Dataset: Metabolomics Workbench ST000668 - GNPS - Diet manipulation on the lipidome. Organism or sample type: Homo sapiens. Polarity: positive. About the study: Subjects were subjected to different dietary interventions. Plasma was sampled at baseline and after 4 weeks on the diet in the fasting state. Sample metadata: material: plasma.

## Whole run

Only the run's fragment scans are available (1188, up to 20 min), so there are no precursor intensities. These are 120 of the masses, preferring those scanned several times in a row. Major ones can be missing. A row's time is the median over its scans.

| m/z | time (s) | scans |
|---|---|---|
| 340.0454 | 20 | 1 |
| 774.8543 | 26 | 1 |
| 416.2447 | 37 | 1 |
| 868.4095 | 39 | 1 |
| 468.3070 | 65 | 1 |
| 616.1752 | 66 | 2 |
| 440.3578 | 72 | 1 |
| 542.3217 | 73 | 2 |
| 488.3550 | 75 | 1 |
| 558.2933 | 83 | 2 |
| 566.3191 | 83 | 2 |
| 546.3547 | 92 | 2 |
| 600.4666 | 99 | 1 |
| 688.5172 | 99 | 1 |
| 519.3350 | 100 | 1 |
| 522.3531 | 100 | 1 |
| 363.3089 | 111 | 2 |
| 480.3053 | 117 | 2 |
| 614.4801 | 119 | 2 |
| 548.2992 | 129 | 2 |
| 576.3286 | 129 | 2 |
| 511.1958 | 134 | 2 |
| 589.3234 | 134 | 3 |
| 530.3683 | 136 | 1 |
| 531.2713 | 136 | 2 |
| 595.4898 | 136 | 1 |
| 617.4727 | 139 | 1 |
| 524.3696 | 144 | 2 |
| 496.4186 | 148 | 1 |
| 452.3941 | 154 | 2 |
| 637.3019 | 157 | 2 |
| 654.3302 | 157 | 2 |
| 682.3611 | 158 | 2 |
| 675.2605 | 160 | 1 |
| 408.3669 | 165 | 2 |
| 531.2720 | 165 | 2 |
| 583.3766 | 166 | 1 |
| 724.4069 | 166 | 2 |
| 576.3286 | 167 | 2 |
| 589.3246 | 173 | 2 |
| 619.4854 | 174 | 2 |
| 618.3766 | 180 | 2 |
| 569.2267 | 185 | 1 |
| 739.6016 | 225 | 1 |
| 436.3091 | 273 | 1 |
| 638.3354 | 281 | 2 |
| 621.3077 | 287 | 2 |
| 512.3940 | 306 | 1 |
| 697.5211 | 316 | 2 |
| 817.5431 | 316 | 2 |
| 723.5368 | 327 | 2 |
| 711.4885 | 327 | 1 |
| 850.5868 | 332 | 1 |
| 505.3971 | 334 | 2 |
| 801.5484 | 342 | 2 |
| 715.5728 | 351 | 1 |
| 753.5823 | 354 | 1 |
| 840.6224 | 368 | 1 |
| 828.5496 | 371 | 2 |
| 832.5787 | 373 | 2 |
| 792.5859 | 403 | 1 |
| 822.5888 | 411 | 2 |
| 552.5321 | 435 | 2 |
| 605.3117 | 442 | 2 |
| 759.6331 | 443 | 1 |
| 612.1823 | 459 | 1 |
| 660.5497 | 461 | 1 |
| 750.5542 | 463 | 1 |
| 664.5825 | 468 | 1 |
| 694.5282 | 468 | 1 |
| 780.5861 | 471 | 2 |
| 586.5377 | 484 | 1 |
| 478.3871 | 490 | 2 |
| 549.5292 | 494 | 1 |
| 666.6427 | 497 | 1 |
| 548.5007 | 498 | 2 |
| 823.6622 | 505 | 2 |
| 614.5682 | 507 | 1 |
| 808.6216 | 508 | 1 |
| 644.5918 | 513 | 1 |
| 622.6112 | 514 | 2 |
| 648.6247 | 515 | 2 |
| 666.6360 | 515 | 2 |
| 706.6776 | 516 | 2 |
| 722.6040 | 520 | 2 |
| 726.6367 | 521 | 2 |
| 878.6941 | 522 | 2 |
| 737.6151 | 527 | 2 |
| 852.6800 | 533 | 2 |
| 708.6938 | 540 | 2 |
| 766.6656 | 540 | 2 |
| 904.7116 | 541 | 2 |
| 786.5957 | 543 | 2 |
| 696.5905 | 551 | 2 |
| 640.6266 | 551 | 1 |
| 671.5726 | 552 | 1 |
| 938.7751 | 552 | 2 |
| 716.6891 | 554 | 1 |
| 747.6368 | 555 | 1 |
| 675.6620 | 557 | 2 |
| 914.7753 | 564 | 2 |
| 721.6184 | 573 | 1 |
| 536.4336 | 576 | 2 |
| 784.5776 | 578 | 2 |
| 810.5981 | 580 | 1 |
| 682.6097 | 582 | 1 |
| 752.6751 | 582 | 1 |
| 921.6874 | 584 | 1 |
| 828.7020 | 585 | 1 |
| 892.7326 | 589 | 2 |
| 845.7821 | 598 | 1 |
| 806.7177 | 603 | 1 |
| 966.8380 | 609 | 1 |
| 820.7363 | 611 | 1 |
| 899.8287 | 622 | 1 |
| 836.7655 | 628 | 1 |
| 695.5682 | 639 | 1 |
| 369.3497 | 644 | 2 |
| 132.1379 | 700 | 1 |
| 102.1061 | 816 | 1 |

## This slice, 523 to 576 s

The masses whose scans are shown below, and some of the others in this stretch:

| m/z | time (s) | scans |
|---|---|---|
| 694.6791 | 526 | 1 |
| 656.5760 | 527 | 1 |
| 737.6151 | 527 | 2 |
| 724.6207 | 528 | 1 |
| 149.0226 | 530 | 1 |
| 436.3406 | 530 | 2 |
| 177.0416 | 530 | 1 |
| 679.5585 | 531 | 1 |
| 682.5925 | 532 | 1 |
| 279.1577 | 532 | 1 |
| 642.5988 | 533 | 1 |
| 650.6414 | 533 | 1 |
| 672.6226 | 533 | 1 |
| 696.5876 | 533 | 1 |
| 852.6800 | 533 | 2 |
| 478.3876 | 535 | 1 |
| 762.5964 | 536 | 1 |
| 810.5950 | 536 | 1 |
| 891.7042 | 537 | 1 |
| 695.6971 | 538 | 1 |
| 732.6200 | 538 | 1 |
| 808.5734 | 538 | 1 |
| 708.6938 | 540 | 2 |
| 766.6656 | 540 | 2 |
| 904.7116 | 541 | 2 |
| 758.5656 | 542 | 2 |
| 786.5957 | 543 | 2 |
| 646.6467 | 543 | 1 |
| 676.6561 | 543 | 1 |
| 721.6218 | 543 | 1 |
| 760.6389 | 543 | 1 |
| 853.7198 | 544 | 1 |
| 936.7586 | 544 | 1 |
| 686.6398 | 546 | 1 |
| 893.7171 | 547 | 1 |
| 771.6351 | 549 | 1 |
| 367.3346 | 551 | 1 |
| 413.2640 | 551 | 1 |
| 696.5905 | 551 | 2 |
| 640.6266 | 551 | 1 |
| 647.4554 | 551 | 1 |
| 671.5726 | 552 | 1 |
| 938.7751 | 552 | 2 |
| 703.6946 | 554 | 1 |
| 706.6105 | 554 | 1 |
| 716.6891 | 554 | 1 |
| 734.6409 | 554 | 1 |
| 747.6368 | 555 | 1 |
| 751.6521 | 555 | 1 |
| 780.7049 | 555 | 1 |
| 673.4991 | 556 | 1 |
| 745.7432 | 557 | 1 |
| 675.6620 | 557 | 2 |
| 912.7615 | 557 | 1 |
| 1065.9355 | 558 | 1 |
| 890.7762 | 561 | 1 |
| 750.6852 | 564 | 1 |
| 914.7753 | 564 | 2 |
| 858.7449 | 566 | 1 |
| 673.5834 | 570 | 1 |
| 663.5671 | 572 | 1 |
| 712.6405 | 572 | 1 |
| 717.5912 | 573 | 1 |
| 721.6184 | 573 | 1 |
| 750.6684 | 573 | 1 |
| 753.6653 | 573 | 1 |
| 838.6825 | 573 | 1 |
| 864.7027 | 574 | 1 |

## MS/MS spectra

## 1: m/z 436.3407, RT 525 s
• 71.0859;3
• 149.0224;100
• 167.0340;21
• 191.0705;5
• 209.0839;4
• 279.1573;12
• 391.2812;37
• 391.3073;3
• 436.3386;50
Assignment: Ion C26H46NO4+, likely [M+NH4]+ of C26H42O4; structure open. Class: Benzene and substituted derivatives. A better scan would help confirm this.
Fragment ions: 436.3386: precursor; 391.2812: C24H39O4+; 279.1573: C16H23O4+; 191.0705: C11H11O3+; 167.0340: C8H7O4+; 149.0224: C8H5O3+

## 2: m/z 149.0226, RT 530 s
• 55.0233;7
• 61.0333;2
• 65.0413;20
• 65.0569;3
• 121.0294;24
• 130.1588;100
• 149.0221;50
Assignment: Composition C8H5O3+; not identified further. A better scan would help confirm this. Much of the strong signal is not assigned to this ion.

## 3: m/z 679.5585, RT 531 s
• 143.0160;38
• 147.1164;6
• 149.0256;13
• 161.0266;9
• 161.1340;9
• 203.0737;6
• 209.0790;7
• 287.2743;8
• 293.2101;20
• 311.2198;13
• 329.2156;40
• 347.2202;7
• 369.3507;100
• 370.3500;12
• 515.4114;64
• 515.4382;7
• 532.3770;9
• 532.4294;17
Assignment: Ion formula probably C45H75O4+. A better scan would help confirm this.
Fragment ions: 532.4294: C37H56O2+•; 515.4114: C33H55O4+; 369.3507: C27H45+; 347.2202: C21H31O4+; 311.2198: C18H31O4+; 293.2101: C18H29O3+; 287.2743: C21H35+; 209.0790: C11H13O4+; 147.1164: C11H15+

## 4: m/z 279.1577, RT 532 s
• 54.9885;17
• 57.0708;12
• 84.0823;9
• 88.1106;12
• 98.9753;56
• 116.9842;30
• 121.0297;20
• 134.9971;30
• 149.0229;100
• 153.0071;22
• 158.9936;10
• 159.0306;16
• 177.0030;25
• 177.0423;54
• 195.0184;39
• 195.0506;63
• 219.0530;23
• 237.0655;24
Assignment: Ion C16H23O4+, likely [M+H]+ of C16H22O4; structure open. Much of the strong signal is not assigned to this ion.

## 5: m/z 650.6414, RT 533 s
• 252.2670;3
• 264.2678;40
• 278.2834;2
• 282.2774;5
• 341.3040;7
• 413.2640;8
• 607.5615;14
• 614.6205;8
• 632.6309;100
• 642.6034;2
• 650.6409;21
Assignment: ceramide; Cer 18:1;O2/24:0; C42H83NO3; [M+H]+.
Fragment ions: 650.6409: precursor; 632.6309: C42H82NO2+; 614.6205: C42H80NO+; 341.3040: C21H41O3+; 282.2774: C18H36NO+; 264.2678: C18H34N+

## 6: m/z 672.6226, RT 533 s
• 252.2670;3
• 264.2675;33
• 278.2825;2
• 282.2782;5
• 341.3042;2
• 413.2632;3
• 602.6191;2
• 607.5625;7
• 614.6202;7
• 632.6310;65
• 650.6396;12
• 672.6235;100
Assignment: Appears at about the same time as scan 5, and the two masses fit one molecule, C42H83NO3, as [M+H]+ there and [M+Na]+ here. The ion is then C42H83NNaO3+.
Fragment ions: 672.6235: precursor; 282.2782: C18H36NO+; 252.2670: C17H34N+

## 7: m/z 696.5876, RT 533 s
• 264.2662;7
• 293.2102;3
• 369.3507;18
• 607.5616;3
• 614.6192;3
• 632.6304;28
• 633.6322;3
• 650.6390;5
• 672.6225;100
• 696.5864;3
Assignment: Ion formula probably C45H78NO4+. A better scan would help confirm this. Much of the strong signal is not assigned to this ion.

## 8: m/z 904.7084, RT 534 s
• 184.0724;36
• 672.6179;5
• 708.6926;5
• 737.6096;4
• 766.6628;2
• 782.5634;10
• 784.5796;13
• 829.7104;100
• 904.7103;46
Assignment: Ion formula probably C54H99NO7P+.

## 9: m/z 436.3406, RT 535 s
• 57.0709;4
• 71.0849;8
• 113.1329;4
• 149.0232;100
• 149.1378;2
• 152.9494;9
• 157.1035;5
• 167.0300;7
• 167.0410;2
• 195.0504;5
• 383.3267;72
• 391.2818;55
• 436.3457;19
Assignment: Ion formula probably C26H46NO4+.
Fragment ions: 436.3457: precursor; 391.2818: C24H39O4+; 149.0232: C8H5O3+; 71.0849: C5H11+; 57.0709: C4H9+

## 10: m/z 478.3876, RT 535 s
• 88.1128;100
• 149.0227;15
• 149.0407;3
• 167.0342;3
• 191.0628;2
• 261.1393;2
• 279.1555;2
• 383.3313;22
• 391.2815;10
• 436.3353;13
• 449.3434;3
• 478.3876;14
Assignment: Ion formula probably C29H52NO4+. A better scan would help confirm this.
Fragment ions: 478.3876: precursor; 391.2815: C24H39O4+; 383.3313: C27H43O+; 149.0227: C8H5O3+; 88.1128: C5H14N+

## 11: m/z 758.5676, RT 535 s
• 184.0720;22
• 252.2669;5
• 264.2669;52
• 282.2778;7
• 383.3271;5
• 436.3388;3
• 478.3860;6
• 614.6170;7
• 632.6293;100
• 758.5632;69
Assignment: Ion formula probably C42H81NO8P+.

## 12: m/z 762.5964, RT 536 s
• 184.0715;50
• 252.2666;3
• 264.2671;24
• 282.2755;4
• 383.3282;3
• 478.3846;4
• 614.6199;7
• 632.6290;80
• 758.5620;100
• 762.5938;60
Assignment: Ion formula probably C42H85NO8P+.

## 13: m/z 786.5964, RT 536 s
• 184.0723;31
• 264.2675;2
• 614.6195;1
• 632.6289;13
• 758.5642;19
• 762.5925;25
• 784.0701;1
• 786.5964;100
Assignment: Fragments are those of a phosphatidylcholine. Mass fits PC 36:2, C44H84NO8P, as [M+H]+. Sum composition; the individual chains are not resolved.
Fragment ions: 786.5964: precursor; 758.5642: C42H81NO8P+; 264.2675: C18H34N+; 184.0723: C5H15NO4P+

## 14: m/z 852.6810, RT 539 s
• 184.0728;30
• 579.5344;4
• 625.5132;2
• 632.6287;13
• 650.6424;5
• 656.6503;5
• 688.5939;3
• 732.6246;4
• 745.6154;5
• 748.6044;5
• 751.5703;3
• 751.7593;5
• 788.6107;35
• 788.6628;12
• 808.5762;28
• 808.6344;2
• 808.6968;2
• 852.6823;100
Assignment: Lipid: PC O-42:4 (C50H94NO7P, [M+H]+).
Fragment ions: 852.6823: precursor; 808.6968: C49H95NO5P+; 788.6628: C49H91NO4P+; 788.6107: C48H85O6P+•; 650.6424: C42H84NO3+; 625.5132: C34H74O7P+; 579.5344: C37H71O4+; 184.0728: C5H15NO4P+

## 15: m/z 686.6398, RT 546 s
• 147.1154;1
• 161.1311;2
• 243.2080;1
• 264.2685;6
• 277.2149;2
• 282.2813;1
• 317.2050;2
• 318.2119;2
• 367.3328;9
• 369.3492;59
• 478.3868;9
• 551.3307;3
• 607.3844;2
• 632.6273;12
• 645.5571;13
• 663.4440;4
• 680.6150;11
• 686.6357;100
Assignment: [M+Na]+ of Cer 43:1;O2, C43H85NO3. This ion alone may not settle the call.
Fragment ions: 686.6357: precursor; 632.6273: C40H83NNaO2+; 264.2685: C18H34N+

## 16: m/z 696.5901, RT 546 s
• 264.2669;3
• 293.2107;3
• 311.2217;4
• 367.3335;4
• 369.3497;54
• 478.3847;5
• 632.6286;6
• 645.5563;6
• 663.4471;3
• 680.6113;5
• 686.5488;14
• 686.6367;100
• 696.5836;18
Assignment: Ion formula probably C45H78NO4+. A better scan would help confirm this. Much of the strong signal is not assigned to this ion.

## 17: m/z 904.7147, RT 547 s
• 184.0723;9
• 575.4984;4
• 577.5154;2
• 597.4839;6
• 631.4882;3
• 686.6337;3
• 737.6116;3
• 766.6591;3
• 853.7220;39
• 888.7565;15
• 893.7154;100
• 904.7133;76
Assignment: Ion formula probably C54H99NO7P+. A better scan would help confirm this.

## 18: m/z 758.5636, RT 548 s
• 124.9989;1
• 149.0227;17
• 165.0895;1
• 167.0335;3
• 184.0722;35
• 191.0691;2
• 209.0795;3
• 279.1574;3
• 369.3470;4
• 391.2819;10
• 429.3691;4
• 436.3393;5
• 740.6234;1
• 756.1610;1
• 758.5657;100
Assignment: [M+H]+ of PC 34:2, C42H80NO8P (rule-based lipid annotation). Only the total of carbons and double bonds is known.
Fragment ions: 758.5657: precursor; 436.3393: C26H46NO4+; 429.3691: C29H49O2+; 391.2819: C24H39O4+; 279.1574: C16H23O4+; 209.0795: C11H13O4+; 191.0691: C11H11O3+; 184.0722: C5H15NO4P+; 167.0335: C8H7O4+; 165.0895: C10H13O2+; 149.0227: C8H5O3+

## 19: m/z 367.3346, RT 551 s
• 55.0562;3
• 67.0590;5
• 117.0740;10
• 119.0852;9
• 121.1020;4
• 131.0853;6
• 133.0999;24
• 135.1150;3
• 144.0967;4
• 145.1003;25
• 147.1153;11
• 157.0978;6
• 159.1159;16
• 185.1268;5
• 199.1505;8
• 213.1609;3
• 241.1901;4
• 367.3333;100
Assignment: Composition C27H43+; not identified further. Class: Steroids and steroid derivatives.
Fragment ions: 367.3333: precursor; 159.1159: C12H15+; 145.1003: C11H13+; 133.0999: C10H13+; 131.0853: C10H11+; 121.1020: C9H13+; 119.0852: C9H11+

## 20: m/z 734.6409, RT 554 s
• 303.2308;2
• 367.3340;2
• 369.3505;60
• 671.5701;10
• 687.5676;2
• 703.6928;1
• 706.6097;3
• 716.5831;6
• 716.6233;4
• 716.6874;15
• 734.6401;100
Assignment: Ion C49H84NO3+, likely [M+NH4]+ of C49H80O3; structure open. Class: Steroids and steroid derivatives.
Possible structures for C49H80O3 [M+NH4]+ (probability): 44% CCCCCc1oc(C=CCCCCCCCCC(=O)OC2CCC3(C)C(=CCC4C3CCC3(C)C(C(C)CCCC(C)C)CCC43)C2)c(C)c1C; 56% something else
Fragment ions: 734.6401: precursor; 706.6097: C47H80NO3+; 671.5701: C47H75O2+; 369.3505: C27H45+

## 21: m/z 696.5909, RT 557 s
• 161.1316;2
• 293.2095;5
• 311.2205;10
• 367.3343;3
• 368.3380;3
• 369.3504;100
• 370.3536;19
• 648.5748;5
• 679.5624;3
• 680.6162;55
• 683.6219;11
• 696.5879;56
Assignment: Tentatively the lipid CE 18:3;O2 (C45H74O4, [M+NH4]+).
Fragment ions: 696.5879: precursor; 648.5748: C44H74NO2+; 369.3504: C27H45+; 311.2205: C18H31O4+; 293.2095: C18H29O3+

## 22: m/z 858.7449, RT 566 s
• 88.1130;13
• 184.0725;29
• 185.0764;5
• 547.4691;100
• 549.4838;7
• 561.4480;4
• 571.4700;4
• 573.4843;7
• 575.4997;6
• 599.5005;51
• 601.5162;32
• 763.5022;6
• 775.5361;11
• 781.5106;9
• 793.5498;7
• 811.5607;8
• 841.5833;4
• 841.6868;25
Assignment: Ion C54H100NO6+, likely [M+NH4]+ of C54H96O6; structure open. Class: Glycerolipids.
Fragment ions: 601.5162: C39H69O4+; 599.5005: C39H67O4+; 575.4997: C37H67O4+; 573.4843: C37H65O4+; 571.4700: C37H63O4+; 561.4480: C35H61O5+; 549.4838: C35H65O4+; 547.4691: C35H63O4+

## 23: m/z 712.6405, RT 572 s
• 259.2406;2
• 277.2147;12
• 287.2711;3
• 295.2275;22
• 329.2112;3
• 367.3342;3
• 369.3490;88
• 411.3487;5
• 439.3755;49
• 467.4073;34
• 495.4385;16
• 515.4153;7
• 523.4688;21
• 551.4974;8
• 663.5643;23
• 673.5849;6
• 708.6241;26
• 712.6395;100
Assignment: Level 3: TG 40:0 | C43H82O6 | [M+NH4]+. Sum composition; the individual chains are not resolved.
Fragment ions: 712.6395: precursor; 523.4688: C33H63O4+; 495.4385: C31H59O4+; 467.4073: C29H55O4+; 439.3755: C27H51O4+; 411.3487: C25H47O4+; 369.3490: C27H45+; 295.2275: C18H31O3+; 277.2147: C18H29O2+

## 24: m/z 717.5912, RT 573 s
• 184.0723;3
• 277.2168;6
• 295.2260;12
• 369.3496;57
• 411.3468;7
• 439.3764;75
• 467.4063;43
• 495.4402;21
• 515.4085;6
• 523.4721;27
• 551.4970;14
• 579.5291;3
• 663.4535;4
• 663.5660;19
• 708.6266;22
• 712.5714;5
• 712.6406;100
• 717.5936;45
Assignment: Comes out with scan 23, and the two masses fit one molecule, C43H82O6, as [M+NH4]+ there and [M+Na]+ here. That would make the ion C43H82NaO6+.
Fragment ions: 717.5936: precursor; 551.4970: C33H68NaO4+; 515.4085: C31H56NaO4+; 277.2168: C18H29O2+

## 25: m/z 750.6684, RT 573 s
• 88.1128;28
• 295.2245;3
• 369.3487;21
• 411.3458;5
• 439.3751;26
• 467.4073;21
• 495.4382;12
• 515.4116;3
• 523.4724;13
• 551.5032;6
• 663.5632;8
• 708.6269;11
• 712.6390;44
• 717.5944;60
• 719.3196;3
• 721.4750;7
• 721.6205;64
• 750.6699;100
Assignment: Precursor loses C3H6 to 708.6269. Fragments with one fitting formula: 88.1128 C5H14N+. No confident formula. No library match.

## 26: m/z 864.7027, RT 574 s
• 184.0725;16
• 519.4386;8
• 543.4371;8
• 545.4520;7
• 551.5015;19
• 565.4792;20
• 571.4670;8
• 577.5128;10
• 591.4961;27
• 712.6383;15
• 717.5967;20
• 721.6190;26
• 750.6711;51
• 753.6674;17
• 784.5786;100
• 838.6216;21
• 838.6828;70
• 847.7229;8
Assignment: Ion formula probably C55H94NO6+.

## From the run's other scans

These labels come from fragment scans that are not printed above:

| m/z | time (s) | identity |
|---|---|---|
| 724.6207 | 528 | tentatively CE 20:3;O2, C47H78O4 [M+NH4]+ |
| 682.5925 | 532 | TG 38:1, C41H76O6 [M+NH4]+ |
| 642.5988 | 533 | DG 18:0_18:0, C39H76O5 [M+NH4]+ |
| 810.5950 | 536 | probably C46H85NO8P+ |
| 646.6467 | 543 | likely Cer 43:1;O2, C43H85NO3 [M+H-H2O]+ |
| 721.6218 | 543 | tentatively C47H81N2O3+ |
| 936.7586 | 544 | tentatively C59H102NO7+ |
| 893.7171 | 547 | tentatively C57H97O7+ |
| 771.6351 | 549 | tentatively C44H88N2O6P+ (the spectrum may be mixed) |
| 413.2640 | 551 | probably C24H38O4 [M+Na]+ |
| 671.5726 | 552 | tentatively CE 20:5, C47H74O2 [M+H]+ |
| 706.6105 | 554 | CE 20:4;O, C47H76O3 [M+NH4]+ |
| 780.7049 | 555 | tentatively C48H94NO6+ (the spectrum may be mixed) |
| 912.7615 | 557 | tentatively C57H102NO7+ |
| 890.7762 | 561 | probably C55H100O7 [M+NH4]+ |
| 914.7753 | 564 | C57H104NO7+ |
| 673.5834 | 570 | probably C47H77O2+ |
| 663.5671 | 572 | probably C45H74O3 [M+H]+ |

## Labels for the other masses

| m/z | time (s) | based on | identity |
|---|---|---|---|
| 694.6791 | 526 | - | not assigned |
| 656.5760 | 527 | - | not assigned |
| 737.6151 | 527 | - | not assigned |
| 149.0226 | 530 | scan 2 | probably C8H5O3+ (the spectrum may be mixed) |
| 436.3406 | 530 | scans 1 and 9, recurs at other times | probably C26H42O4 [M+NH4]+ (perhaps background, or a peak's tail) |
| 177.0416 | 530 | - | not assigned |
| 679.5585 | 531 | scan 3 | tentatively C45H75O4+ |
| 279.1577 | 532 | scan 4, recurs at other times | probably C16H22O4 [M+H]+ (the spectrum may be mixed) (perhaps background, or a peak's tail) |
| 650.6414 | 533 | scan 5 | Cer 18:1;O2/24:0, C42H83NO3 [M+H]+ |
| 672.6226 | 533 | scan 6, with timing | probably [M+Na]+ of the molecule that gives 650.6414 (Cer 18:1;O2/24:0) |
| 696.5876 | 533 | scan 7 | tentatively C45H78NO4+ (the spectrum may be mixed) |
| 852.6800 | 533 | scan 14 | PC O-42:4, C50H94NO7P [M+H]+ |
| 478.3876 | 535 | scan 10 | tentatively C29H52NO4+ |
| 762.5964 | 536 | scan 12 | tentatively C42H85NO8P+ |
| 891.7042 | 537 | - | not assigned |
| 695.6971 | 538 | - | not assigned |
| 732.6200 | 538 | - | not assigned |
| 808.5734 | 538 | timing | probably [M+Na]+ of the molecule that gives 786.5957 (PC 36:2) |
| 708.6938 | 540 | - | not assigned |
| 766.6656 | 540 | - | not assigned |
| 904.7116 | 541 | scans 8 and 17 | tentatively C54H99NO7P+ |
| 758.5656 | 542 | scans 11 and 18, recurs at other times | PC 34:2, C42H80NO8P [M+H]+ (perhaps background, or a peak's tail) |
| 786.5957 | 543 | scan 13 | PC 36:2, C44H84NO8P [M+H]+ |
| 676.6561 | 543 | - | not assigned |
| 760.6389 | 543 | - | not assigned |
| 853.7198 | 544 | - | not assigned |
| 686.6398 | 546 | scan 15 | likely Cer 43:1;O2, C43H85NO3 [M+Na]+ |
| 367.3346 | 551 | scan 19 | C27H43+ |
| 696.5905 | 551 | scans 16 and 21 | tentatively CE 18:3;O2, C45H74O4 [M+NH4]+ |
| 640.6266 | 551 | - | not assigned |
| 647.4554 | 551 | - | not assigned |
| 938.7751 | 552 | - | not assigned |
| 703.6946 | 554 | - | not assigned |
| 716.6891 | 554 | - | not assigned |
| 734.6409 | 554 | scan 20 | probably C49H80O3 [M+NH4]+ |
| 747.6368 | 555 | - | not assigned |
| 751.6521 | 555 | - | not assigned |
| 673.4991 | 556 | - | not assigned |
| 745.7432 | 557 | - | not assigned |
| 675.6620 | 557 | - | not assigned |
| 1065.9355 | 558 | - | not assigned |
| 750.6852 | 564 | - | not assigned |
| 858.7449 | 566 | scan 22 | probably C54H96O6 [M+NH4]+ |
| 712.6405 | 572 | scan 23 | TG 40:0, C43H82O6 [M+NH4]+ |
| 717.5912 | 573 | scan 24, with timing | probably [M+Na]+ of the molecule that gives 712.6405 (TG 40:0) |
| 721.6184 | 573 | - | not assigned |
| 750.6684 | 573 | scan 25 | not assigned |
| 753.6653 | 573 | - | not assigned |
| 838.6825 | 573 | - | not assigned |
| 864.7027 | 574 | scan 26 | tentatively C55H94NO6+ |

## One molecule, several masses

- At 533 s, 2 masses probably come from one molecule, Cer 18:1;O2/24:0 (C42H83NO3): 650.6414 [M+H]+ and 672.6226 [M+Na]+.
- At 543 s, 2 masses probably come from one molecule, PC 36:2 (C44H84NO8P): 786.5957 [M+H]+ and 808.5734 [M+Na]+.
- At 572 s, 2 masses probably come from one molecule, TG 40:0 (C43H82O6): 712.6405 [M+NH4]+ and 717.5912 [M+Na]+.